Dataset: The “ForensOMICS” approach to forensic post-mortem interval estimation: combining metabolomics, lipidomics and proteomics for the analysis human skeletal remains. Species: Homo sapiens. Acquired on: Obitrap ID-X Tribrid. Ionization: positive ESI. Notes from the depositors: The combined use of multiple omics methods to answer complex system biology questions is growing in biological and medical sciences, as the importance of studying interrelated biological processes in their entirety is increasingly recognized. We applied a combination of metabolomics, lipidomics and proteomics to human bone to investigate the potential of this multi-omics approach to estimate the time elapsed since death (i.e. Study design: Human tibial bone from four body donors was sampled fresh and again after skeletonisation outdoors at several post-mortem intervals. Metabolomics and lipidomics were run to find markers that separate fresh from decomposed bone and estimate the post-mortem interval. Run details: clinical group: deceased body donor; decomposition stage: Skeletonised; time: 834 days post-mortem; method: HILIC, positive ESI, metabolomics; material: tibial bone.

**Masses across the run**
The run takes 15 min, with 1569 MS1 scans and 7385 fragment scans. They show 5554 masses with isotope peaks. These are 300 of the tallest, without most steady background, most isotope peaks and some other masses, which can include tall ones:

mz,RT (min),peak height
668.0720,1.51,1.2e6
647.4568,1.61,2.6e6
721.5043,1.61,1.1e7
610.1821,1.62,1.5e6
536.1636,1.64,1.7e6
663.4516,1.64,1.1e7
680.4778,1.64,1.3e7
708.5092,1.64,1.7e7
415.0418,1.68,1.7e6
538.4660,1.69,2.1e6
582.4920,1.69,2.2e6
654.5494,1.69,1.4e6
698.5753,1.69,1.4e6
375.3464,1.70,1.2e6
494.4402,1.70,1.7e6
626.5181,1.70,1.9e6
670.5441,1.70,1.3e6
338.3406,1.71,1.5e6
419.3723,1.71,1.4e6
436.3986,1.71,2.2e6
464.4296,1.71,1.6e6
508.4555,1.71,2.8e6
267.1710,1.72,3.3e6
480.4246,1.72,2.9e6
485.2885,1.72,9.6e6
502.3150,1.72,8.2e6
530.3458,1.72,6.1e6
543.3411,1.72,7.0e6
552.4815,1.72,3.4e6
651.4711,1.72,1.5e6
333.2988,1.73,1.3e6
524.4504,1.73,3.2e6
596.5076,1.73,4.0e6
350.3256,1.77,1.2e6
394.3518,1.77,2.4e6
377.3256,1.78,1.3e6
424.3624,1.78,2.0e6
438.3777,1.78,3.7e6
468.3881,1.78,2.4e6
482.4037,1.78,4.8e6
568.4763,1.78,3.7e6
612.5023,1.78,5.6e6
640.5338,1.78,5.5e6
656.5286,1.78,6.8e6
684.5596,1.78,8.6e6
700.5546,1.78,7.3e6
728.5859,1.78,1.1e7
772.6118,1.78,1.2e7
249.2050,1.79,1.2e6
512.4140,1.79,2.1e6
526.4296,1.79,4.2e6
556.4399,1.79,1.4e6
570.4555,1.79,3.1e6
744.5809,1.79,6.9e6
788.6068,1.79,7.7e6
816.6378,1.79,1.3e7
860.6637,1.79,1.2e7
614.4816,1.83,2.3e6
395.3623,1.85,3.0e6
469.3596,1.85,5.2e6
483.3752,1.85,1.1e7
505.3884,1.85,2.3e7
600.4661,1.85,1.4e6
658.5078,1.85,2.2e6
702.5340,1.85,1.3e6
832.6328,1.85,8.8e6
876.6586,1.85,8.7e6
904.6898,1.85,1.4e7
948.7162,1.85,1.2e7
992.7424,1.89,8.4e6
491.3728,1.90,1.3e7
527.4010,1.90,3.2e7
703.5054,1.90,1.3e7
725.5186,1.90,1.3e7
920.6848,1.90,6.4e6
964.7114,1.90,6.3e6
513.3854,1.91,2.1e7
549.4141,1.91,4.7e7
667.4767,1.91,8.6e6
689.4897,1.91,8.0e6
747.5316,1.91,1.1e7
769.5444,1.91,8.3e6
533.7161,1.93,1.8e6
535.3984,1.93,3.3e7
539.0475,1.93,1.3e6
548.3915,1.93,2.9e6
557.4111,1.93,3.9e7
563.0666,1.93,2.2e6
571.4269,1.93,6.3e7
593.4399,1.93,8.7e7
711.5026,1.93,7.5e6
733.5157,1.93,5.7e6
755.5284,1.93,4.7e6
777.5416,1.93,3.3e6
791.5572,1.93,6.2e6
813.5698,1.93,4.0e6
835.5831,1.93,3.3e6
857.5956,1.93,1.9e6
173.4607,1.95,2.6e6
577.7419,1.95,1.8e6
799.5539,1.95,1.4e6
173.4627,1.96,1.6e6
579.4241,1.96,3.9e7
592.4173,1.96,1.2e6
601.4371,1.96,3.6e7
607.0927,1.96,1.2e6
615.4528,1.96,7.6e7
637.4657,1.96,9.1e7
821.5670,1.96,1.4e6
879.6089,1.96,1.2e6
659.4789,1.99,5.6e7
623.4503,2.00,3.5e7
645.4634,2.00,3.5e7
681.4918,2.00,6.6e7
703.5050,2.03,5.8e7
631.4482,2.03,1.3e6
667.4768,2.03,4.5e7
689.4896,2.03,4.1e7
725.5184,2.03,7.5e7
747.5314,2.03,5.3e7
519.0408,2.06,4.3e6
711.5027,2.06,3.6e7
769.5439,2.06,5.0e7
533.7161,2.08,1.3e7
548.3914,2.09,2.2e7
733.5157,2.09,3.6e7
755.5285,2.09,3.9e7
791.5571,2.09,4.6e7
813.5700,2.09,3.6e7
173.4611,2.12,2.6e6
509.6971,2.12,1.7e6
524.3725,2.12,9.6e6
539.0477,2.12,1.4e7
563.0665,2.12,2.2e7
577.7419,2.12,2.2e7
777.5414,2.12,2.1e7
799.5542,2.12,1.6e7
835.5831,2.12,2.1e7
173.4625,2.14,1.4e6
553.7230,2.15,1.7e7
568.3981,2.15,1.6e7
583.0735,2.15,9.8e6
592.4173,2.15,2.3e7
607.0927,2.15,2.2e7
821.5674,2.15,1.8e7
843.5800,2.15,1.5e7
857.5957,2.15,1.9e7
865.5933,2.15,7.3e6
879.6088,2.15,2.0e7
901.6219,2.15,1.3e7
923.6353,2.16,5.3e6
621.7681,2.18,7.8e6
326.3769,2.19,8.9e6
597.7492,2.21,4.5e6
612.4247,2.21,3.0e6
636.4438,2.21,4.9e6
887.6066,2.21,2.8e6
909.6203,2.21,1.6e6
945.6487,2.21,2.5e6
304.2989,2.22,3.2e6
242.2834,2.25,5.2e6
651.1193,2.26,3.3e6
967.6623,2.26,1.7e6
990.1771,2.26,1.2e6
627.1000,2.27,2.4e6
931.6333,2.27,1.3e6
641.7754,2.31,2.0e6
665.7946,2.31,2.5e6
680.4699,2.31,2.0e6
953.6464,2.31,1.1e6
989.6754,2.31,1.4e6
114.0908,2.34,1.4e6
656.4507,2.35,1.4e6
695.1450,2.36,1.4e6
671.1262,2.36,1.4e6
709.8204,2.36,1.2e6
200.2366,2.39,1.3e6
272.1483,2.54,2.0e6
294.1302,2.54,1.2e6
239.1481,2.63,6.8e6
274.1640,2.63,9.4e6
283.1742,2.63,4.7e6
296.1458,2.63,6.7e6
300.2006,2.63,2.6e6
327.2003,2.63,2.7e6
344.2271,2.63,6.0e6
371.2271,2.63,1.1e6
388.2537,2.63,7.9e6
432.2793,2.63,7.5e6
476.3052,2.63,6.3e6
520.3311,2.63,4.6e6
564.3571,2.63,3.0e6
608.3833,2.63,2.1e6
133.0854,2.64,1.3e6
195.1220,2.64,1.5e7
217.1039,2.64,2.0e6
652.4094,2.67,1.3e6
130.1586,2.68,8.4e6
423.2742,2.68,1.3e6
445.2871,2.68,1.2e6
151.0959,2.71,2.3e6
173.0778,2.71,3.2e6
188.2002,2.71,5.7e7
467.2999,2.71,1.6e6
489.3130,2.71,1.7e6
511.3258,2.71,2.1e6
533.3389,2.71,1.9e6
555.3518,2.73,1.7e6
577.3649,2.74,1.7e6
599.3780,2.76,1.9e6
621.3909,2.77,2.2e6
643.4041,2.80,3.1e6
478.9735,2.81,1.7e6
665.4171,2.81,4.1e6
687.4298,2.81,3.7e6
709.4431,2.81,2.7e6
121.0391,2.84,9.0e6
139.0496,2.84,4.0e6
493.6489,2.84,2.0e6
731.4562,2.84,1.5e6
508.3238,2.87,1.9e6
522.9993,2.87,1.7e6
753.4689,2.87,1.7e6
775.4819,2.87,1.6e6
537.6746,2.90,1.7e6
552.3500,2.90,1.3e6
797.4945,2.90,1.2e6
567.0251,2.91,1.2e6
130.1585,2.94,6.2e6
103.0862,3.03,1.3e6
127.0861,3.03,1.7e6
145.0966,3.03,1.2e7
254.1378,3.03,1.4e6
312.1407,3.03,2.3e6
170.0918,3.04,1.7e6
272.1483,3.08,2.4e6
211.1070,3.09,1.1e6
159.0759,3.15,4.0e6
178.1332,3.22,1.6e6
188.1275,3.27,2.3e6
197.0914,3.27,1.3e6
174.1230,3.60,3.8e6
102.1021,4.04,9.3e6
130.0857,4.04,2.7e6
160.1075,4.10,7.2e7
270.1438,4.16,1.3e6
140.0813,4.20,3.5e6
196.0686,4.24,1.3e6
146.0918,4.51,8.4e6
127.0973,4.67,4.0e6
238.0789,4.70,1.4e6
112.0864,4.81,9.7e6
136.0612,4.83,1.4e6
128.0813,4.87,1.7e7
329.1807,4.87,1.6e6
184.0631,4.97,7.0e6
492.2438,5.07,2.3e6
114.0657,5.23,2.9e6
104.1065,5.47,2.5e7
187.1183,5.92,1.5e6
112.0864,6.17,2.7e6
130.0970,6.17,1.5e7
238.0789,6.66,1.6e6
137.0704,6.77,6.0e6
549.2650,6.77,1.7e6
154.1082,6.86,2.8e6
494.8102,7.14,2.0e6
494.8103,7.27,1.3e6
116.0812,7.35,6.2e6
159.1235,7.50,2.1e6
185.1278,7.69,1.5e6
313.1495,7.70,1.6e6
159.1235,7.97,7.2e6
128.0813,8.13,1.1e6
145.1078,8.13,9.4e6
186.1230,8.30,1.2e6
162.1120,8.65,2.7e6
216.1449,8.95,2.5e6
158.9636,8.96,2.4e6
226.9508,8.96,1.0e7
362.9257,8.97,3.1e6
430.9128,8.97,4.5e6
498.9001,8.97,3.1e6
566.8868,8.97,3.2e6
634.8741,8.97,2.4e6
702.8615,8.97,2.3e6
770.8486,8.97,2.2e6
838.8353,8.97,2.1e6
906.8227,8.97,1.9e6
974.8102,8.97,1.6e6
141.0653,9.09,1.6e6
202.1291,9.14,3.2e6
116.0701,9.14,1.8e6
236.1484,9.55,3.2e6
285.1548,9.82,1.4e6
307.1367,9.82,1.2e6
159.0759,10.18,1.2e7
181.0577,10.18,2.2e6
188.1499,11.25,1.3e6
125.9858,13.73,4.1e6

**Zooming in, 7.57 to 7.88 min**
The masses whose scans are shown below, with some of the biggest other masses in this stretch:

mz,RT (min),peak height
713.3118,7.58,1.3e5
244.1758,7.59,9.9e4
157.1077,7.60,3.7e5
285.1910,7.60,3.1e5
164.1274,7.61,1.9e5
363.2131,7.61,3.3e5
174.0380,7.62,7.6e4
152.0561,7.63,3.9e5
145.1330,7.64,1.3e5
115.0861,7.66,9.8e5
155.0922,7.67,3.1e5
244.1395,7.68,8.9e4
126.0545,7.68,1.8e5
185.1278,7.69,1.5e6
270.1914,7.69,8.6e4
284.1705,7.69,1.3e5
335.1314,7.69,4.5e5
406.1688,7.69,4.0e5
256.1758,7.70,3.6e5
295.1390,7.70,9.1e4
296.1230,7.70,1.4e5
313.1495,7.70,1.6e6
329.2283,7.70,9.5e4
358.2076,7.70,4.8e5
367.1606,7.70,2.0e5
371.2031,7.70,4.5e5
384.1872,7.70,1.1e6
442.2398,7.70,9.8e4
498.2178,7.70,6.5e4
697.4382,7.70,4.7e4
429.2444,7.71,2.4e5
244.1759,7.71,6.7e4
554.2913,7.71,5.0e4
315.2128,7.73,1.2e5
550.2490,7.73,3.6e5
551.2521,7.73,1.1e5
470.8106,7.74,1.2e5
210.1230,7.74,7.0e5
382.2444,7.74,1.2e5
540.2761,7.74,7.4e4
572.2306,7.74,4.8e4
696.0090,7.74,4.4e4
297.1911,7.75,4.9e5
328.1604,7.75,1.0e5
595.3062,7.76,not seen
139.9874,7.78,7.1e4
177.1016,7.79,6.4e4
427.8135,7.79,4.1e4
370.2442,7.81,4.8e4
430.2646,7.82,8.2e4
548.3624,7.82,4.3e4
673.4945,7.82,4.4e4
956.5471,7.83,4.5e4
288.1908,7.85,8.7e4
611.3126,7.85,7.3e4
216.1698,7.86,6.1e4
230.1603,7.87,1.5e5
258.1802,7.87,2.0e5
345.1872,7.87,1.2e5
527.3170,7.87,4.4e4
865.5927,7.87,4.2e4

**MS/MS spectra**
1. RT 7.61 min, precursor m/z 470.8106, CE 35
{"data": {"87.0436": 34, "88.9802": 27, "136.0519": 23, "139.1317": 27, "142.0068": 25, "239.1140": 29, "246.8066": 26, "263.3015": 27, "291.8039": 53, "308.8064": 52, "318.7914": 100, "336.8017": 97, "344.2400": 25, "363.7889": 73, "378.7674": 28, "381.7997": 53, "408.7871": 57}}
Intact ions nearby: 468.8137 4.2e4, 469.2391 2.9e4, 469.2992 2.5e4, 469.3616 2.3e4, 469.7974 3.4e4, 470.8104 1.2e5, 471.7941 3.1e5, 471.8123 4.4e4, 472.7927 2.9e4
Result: Reads as inorganic or metal-containing ion.

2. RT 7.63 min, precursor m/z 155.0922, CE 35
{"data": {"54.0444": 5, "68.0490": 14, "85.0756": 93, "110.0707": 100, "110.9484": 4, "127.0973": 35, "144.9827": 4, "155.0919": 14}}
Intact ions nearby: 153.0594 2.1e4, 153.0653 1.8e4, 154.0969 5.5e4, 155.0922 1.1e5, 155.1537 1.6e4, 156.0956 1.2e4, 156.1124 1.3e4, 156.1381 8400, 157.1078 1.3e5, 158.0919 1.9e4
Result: Ion C6H11N4O+, likely [M+H]+ of C6H10N4O; structure open.
Assigned peaks:
  155.0919: C6H11N4O+ precursor
  127.0973: C5H11N4+ loss of CO
  110.0707: C5H8N3+ loss of CH3NO
  85.0756: C4H9N2+ loss of C2H2N2O
  68.0490: C4H6N+ loss of C2H5N3O

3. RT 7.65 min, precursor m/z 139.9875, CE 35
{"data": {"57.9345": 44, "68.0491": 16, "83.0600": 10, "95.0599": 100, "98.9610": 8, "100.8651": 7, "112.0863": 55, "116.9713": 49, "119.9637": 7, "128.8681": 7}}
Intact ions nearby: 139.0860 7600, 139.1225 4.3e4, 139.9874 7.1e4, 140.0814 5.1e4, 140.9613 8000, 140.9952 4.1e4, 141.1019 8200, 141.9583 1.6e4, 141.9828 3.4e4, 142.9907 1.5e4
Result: Reads as inorganic or metal-containing ion. This scan alone may not settle the call.

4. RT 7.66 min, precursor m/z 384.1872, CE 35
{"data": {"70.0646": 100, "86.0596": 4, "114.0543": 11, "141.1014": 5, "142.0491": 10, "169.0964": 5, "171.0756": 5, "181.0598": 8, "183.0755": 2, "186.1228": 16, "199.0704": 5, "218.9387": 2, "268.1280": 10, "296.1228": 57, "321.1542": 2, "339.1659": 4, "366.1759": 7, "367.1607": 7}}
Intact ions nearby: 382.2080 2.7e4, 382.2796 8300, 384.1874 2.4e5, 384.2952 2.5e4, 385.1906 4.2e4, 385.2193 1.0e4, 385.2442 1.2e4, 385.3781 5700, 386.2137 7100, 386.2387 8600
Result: Ion C16H26N5O6+, likely [M+H]+ of C16H25N5O6; structure open.
Assigned peaks:
  367.1607: C16H23N4O6+ loss of NH3
  366.1759: C16H24N5O5+ loss of H2O
  339.1659: C15H23N4O5+ loss of CH3NO
  296.1228: C13H18N3O5+ loss of C3H8N2O
  268.1280: C12H18N3O4+
  199.0704: C8H11N2O4+
  186.1228: C8H16N3O2+
  181.0598: C8H9N2O3+
  171.0756: C7H11N2O3+
  169.0964: C8H13N2O2+
  142.0491: C6H8NO3+
  141.1014: C7H13N2O+
  114.0543: C5H8NO2+
  70.0646: C4H8N+
Chance of each structure for C16H25N5O6 [M+H]+:
  0.19 CC(NC(=O)C1CCCN1C(=O)CNC(=O)C1CC(O)CN1C=O)C(N)=O (in silico)
  0.81 none of these

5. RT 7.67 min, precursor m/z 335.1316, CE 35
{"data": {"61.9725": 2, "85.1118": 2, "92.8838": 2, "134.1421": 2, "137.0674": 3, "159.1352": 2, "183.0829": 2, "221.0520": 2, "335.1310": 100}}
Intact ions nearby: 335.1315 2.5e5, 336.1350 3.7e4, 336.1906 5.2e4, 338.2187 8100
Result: Ion formula probably C13H20N4NaO5+. This scan alone may not settle the call.

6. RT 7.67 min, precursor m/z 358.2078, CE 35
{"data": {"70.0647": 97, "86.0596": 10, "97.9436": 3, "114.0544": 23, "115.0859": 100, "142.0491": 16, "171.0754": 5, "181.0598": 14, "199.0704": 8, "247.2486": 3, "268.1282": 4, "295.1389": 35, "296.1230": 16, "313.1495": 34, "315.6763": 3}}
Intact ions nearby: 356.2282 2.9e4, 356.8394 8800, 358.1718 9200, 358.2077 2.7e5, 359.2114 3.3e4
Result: Ion formula probably C15H28N5O5+. This scan alone may not settle the call.
Assigned peaks:
  313.1495: C13H21N4O5+ loss of C2H7N
  295.1389: C13H19N4O4+
  268.1282: C12H18N3O4+ loss of C3H10N2O
  199.0704: C8H11N2O4+
  181.0598: C8H9N2O3+
  171.0754: C7H11N2O3+
  142.0491: C6H8NO3+
  115.0859: C5H11N2O+
  114.0544: C5H8NO2+
  86.0596: C4H8NO+
  70.0647: C4H8N+

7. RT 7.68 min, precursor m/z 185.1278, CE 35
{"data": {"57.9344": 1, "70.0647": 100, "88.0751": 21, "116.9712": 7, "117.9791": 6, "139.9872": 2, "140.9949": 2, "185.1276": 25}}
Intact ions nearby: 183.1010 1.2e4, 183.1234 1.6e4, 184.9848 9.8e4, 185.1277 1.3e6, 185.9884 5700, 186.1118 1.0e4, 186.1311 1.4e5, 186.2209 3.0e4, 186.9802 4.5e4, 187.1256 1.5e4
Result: Ion C9H17N2O2+, likely [M+H]+ of C9H16N2O2; structure open. Likely class: Carboxylic acids and derivatives.
Assigned peaks:
  185.1276: C9H17N2O2+ precursor
  88.0751: C4H10NO+ loss of C5H7NO
  70.0647: C4H8N+
Chance of each structure for C9H16N2O2 [M+H]+:
  0.28 morpholin-4-yl(pyrrolidin-2-yl)methanone, O=C(C1CCCN1)N1CCOCC1
  0.72 none of these

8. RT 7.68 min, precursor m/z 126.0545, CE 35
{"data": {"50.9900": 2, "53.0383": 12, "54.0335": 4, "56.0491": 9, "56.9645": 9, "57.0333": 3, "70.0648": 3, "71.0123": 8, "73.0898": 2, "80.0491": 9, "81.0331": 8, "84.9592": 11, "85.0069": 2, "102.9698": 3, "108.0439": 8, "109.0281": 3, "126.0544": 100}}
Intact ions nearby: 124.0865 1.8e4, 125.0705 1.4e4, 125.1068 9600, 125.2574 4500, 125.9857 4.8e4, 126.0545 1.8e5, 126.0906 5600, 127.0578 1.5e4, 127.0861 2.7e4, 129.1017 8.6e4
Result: Ion C6H8NO2+, likely [M+H]+ of C6H7NO2; structure open.
Assigned peaks:
  126.0544: C6H8NO2+ precursor
  109.0281: C6H5O2+ loss of NH3
  108.0439: C6H6NO+ loss of H2O
  81.0331: C5H5O+ loss of CH3NO
  80.0491: C5H6N+ loss of CH2O2
  71.0123: C3H3O2+ loss of C3H5N
  70.0648: C4H8N+ loss of C2O2
  57.0333: C3H5O+ loss of C3H3NO
  56.0491: C3H6N+ loss of C3H2O2
  54.0335: C3H4N+ loss of C3H4O2
  53.0383: C4H5+ loss of C2H3NO2
Chance of each structure for C6H7NO2 [M+H]+:
  0.09 7-methyl-4H-1,4-oxazepin-5-one, CC1=CC(=O)NC=CO1
  0.06 2-methyl-4H-1,4-oxazepin-5-one, CC1=CNC(=O)C=CO1
  0.04 Cc1occc(=O)c1N (in silico)
  0.03 2-methyl-1,4-oxazepin-6-ol, CC1=CN=CC(O)=CO1
  0.03 Cc1c(N)occc1=O (in silico)
  0.75 none of these

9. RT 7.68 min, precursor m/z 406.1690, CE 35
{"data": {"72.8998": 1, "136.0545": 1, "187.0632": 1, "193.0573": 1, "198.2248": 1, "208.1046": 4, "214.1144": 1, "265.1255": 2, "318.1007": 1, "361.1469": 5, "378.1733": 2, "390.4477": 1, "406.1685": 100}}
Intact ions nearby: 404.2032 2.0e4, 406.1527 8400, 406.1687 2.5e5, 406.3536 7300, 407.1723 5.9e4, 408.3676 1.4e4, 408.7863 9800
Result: Elutes with scan 4, and the two masses fit one molecule, C16H25N5O6, as [M+H]+ there and [M+Na]+ here. So this ion is probably C16H25N5NaO6+.
Assigned peaks:
  406.1685: C16H25N5NaO6+ precursor
  378.1733: C15H25N5NaO5+ loss of CO
  361.1469: C15H22N4NaO5+ loss of CH3NO
  265.1255: C10H18N4NaO3+
  208.1046: C8H15N3NaO2+
  193.0573: C7H10N2NaO3+

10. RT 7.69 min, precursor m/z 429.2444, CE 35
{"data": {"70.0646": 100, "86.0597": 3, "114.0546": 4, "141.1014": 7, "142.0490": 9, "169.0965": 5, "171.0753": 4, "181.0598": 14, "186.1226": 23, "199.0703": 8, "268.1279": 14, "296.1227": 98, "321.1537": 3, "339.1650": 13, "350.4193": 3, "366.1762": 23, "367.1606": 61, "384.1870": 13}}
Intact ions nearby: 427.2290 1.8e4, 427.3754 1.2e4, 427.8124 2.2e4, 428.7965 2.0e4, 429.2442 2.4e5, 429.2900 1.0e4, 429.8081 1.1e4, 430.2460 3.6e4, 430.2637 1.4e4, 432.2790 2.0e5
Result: Mass differences fit C2H7N to 384.1870.

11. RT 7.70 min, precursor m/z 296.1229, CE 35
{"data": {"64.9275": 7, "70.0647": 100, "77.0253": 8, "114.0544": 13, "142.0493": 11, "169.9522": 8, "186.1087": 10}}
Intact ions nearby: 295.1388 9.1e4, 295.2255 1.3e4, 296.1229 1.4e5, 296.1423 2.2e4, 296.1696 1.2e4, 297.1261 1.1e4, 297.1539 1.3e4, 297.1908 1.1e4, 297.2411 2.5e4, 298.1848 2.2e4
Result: Comes out with scan 4, which has this ion among its fragments, so it may be a piece formed before the scan. Going by this scan only: Composition C13H18N3O5+; not identified further.
Assigned peaks:
  142.0493: C6H8NO3+
  114.0544: C5H8NO2+
  70.0647: C4H8N+

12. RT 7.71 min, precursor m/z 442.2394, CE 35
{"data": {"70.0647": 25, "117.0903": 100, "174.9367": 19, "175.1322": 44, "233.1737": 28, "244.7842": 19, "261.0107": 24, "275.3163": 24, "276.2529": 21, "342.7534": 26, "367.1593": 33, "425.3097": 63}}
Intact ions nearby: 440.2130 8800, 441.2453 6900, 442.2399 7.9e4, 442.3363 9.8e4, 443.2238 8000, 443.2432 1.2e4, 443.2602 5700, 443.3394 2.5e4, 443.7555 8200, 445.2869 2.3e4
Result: No annotation. The spectrum may be mixed.

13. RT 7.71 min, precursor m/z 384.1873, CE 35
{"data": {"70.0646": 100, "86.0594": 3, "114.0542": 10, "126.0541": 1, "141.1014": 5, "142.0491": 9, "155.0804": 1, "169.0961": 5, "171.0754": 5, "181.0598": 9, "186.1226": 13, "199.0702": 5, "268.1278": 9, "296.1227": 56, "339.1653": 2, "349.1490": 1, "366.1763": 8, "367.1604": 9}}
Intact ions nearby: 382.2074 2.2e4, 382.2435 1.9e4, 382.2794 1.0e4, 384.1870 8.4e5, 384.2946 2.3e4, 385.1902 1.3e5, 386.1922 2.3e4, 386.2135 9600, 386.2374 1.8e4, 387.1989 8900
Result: Ion C16H26N5O6+, likely [M+H]+ of C16H25N5O6; structure open.
Assigned peaks:
  367.1604: C16H23N4O6+ loss of NH3
  366.1763: C16H24N5O5+ loss of H2O
  296.1227: C13H18N3O5+ loss of C3H8N2O
  268.1278: C12H18N3O4+
  199.0702: C8H11N2O4+
  186.1226: C8H16N3O2+
  181.0598: C8H9N2O3+
  171.0754: C7H11N2O3+
  169.0961: C8H13N2O2+
  142.0491: C6H8NO3+
  141.1014: C7H13N2O+
  114.0542: C5H8NO2+
  70.0646: C4H8N+
Chance of each structure for C16H25N5O6 [M+H]+:
  0.19 CC(NC(=O)C1CCCN1C(=O)CNC(=O)C1CC(O)CN1C=O)C(N)=O (in silico)
  0.81 none of these

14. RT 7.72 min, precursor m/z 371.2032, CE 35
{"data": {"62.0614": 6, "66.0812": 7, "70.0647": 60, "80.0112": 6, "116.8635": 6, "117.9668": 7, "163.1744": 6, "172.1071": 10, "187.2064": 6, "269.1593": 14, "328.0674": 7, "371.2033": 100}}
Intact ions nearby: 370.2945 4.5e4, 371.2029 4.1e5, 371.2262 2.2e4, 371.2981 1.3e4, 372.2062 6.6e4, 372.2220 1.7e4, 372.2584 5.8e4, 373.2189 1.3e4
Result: No annotation.

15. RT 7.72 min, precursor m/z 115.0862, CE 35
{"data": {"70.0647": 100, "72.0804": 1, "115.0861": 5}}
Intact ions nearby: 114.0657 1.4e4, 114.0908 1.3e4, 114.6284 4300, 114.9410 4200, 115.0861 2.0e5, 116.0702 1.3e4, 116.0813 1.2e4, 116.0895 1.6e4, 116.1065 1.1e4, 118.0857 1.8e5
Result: Ion C5H11N2O+, likely [M+H]+ of C5H10N2O; structure open. Likely class: Carboxylic acids and derivatives.
Assigned peaks:
  115.0861: C5H11N2O+ precursor
  70.0647: C4H8N+ loss of CH3NO
Chance of each structure:
  0.33 3-aminopiperidin-2-one, NC1CCCNC1=O as [M+H]+
  0.18 Ornithine, NCCCC(N)C(=O)O as [M+H-H2O]+
  0.49 none of these

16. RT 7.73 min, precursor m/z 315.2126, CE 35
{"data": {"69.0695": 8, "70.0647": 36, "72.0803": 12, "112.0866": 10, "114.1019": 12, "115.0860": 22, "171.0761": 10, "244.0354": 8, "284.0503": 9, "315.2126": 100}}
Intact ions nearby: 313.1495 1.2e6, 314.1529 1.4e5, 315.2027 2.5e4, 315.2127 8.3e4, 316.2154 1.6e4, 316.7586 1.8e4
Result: No confident match or formula.

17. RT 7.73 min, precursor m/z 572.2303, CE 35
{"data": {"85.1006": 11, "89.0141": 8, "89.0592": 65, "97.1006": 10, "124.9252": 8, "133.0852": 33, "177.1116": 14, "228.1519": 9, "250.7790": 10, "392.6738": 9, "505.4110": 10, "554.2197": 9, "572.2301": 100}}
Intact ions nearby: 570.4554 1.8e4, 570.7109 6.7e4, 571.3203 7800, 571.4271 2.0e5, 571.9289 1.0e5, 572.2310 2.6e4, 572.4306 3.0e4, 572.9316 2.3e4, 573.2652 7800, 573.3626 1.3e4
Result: Ion C25H35N5NaO9+, likely [M+Na]+ of C25H35N5O9; structure open. This scan alone may not settle the call. The spectrum may be mixed.
Assigned peaks:
  572.2301: C25H35N5NaO9+ precursor
  554.2197: C25H33N5NaO8+ loss of H2O
  133.0852: C6H13O3+
  97.1006: C7H13+
  89.0592: C4H9O2+
  85.1006: C6H13+

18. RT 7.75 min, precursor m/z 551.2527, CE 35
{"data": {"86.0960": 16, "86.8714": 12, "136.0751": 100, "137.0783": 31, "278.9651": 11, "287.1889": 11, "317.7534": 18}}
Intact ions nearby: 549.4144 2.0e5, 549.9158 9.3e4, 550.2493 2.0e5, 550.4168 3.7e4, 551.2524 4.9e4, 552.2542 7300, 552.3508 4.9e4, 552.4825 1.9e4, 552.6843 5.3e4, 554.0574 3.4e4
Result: Ion C25H36N5O9+, likely [M+H]+ of C25H35N5O9; structure open. Likely class: Polypeptides. The selected precursor is its M+1 isotope peak.

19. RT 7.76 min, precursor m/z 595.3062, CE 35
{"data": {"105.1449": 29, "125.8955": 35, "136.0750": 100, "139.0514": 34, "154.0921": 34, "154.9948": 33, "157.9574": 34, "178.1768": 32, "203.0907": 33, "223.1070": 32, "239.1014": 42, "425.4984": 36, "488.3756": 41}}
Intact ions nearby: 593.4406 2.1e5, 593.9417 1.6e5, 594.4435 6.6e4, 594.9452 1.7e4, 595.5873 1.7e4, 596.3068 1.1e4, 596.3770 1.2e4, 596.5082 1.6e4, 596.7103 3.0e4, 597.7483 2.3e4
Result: Ion C27H43N6O9+, likely [M+NH4]+ of C27H39N5O9; structure open. Likely class: Polypeptides. This scan alone may not settle the call.
Assigned peaks:
  239.1014: C11H15N2O4+
  223.1070: C11H15N2O3+
  154.9948: C4HN3O4+•
  136.0750: C8H10NO+

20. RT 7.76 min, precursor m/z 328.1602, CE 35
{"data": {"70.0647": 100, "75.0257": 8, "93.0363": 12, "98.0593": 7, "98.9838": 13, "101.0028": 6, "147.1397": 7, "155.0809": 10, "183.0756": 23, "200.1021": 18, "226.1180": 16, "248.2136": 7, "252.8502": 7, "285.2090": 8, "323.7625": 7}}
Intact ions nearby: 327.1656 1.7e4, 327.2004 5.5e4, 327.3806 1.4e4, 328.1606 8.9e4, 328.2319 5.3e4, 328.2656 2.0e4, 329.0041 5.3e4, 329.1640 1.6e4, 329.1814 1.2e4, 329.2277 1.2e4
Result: Ion formula probably C13H22N5O5+. The spectrum may be mixed.
Assigned peaks:
  226.1180: C10H16N3O3+
  200.1021: C8H14N3O3+
  183.0756: C8H11N2O3+
  155.0809: C7H11N2O2+
  98.0593: C5H8NO+
  70.0647: C4H8N+

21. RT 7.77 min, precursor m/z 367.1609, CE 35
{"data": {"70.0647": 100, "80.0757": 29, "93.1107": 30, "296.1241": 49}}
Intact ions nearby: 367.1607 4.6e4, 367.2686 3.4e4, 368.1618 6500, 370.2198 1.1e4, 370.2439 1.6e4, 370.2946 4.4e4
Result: Elutes with scan 4, and the two masses fit one molecule, C16H25N5O6, as [M+H]+ there and [M+H-NH3]+ here. So this ion is probably C16H23N4O6+.
Assigned peaks:
  70.0647: C4H8N+

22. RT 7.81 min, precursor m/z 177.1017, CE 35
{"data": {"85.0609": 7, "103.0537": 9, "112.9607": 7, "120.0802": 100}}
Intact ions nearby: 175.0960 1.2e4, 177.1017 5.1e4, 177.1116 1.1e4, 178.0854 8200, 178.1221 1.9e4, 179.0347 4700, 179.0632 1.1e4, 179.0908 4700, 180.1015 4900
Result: Ion C10H13N2O+, likely [M+H]+ of C10H12N2O; structure open.
Assigned peaks:
  120.0802: C8H10N+ loss of C2H3NO
  103.0537: C8H7+ loss of C2H6N2O

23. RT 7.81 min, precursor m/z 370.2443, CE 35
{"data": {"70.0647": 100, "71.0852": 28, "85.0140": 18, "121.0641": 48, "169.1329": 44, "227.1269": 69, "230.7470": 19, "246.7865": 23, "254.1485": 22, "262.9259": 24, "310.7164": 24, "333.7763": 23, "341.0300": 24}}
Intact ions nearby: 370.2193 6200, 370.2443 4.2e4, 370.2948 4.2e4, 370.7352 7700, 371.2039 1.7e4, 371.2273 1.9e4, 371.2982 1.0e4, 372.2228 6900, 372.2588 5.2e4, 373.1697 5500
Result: No confident match or formula. The spectrum may be mixed.

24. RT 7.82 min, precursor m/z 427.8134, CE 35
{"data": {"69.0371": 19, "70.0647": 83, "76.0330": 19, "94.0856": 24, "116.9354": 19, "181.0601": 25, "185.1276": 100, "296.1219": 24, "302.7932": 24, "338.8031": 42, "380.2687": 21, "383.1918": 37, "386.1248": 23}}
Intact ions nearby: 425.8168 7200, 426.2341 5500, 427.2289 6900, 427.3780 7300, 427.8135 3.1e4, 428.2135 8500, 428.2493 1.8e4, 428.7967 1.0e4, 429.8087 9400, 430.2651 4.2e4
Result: Reads as inorganic or metal-containing ion. This scan alone may not settle the call. The spectrum may be mixed.

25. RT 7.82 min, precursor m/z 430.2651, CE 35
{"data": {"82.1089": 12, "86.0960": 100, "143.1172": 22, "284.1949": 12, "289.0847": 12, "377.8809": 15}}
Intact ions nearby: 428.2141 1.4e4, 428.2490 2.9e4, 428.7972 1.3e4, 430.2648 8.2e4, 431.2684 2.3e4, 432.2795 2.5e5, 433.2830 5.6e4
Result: Ion formula probably C19H36N5O6+. This scan alone may not settle the call.
Assigned peaks:
  284.1949: C14H26N3O3+
  143.1172: C7H15N2O+
  86.0960: C5H12N+

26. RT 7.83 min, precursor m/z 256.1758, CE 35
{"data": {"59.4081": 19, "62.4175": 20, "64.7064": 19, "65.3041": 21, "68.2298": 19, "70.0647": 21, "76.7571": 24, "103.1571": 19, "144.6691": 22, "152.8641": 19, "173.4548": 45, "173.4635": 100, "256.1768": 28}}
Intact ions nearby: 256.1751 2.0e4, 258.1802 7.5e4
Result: Composition C11H22N5O2+; not identified further. This scan alone may not settle the call. Some main peaks are unassigned, so the spectrum may be mixed.

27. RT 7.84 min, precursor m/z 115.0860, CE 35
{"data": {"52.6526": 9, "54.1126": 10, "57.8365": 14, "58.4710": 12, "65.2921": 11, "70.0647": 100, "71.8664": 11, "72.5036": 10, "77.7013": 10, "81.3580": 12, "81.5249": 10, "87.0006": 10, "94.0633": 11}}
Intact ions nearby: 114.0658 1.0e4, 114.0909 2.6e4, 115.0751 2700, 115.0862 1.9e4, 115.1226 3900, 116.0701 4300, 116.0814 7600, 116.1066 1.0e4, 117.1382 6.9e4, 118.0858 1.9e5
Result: Composition C5H11N2O+; not identified further. Likely class: Carboxylic acids and derivatives. Possibly formed in the source.
Assigned peaks:
  70.0647: C4H8N+ loss of CH3NO

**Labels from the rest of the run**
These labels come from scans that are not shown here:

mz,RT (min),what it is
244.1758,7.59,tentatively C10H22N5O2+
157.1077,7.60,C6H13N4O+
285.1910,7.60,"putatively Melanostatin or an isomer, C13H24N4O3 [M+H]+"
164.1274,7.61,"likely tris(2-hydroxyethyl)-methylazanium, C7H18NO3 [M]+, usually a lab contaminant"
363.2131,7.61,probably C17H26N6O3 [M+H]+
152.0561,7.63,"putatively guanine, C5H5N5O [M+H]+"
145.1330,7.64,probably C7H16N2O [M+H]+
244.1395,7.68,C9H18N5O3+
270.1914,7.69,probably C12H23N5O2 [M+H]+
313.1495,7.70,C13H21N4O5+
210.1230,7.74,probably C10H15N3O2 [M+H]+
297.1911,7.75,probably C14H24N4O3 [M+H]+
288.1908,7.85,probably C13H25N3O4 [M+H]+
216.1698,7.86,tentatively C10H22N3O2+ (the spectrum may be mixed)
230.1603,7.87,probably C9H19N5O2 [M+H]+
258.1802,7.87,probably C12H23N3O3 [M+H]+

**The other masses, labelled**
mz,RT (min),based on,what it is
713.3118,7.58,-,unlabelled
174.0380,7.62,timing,probably [M+Na]+ of the molecule that gives 152.0561 (putatively guanine)
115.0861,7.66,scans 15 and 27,probably C5H10N2O [M+H]+
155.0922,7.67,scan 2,probably C6H10N4O [M+H]+
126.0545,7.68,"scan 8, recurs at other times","probably C6H7NO2 [M+H]+ (perhaps background, or a peak's tail)"
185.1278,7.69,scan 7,probably C9H16N2O2 [M+H]+
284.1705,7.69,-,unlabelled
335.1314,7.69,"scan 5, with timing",probably [M+Na]+ of the molecule that gives 313.1495 (C13H20N4O5)
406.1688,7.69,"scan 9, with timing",probably [M+Na]+ of the molecule that gives 384.1872 (C16H25N5O6)
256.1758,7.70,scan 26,probably C11H22N5O2+ (the spectrum may be mixed)
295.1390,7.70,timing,probably an in-source fragment of the molecule that gives 358.2076 (tentatively C15H28N5O5+)
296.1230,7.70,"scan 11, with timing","C13H18N3O5+, probably an in-source fragment of the molecule that gives 384.1872 (C16H25N5O6)"
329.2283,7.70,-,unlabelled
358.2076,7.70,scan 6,tentatively C15H28N5O5+
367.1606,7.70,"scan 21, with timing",probably [M+H-NH3]+ of the molecule that gives 384.1872 (C16H25N5O6)
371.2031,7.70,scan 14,unlabelled
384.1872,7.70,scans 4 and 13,probably C16H25N5O6 [M+H]+
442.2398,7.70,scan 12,unlabelled
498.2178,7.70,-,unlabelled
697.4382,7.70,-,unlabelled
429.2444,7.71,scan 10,unlabelled
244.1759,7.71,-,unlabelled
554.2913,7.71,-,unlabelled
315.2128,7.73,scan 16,unlabelled
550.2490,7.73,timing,probably [M+H]+ of the molecule that gives 572.2306 (C25H35N5O9)
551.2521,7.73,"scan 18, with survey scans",probably an isotope peak of 550.2490
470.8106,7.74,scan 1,probably an inorganic or metal-containing ion
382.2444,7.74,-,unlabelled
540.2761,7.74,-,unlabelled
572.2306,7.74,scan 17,probably C25H35N5O9 [M+Na]+ (the spectrum may be mixed)
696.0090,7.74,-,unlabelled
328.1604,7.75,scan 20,tentatively C13H22N5O5+ (the spectrum may be mixed)
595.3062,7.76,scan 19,"probably C27H39N5O9 [M+NH4]+ (not in the survey scan, so doubtful)"
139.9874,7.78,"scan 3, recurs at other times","probably an inorganic or metal-containing ion (perhaps background, or a peak's tail)"
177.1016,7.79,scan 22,probably C10H12N2O [M+H]+
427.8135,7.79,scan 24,probably an inorganic or metal-containing ion
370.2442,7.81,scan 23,unlabelled
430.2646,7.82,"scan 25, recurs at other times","tentatively C19H36N5O6+ (perhaps background, or a peak's tail)"
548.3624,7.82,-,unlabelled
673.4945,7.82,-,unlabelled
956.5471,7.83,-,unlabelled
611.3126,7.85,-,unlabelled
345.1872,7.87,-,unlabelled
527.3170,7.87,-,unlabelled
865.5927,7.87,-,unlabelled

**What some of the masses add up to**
- At 7.63 min, 2 masses probably come from one molecule, putatively guanine (C5H5N5O): 152.0561 [M+H]+ and 174.0380 [M+Na]+.
- At 7.70 min, 4 masses probably come from one molecule, C16H25N5O6: 384.1872 [M+H]+, 406.1688 [M+Na]+, 367.1606 [M+H-NH3]+ and 296.1230 fragment.
- At 7.70 min, 2 masses probably come from one molecule, C13H20N4O5: 313.1495 [M+H]+ and 335.1314 [M+Na]+.
- At 7.74 min, 2 masses probably come from one molecule, C25H35N5O9: 572.2306 [M+Na]+ and 550.2490 [M+H]+.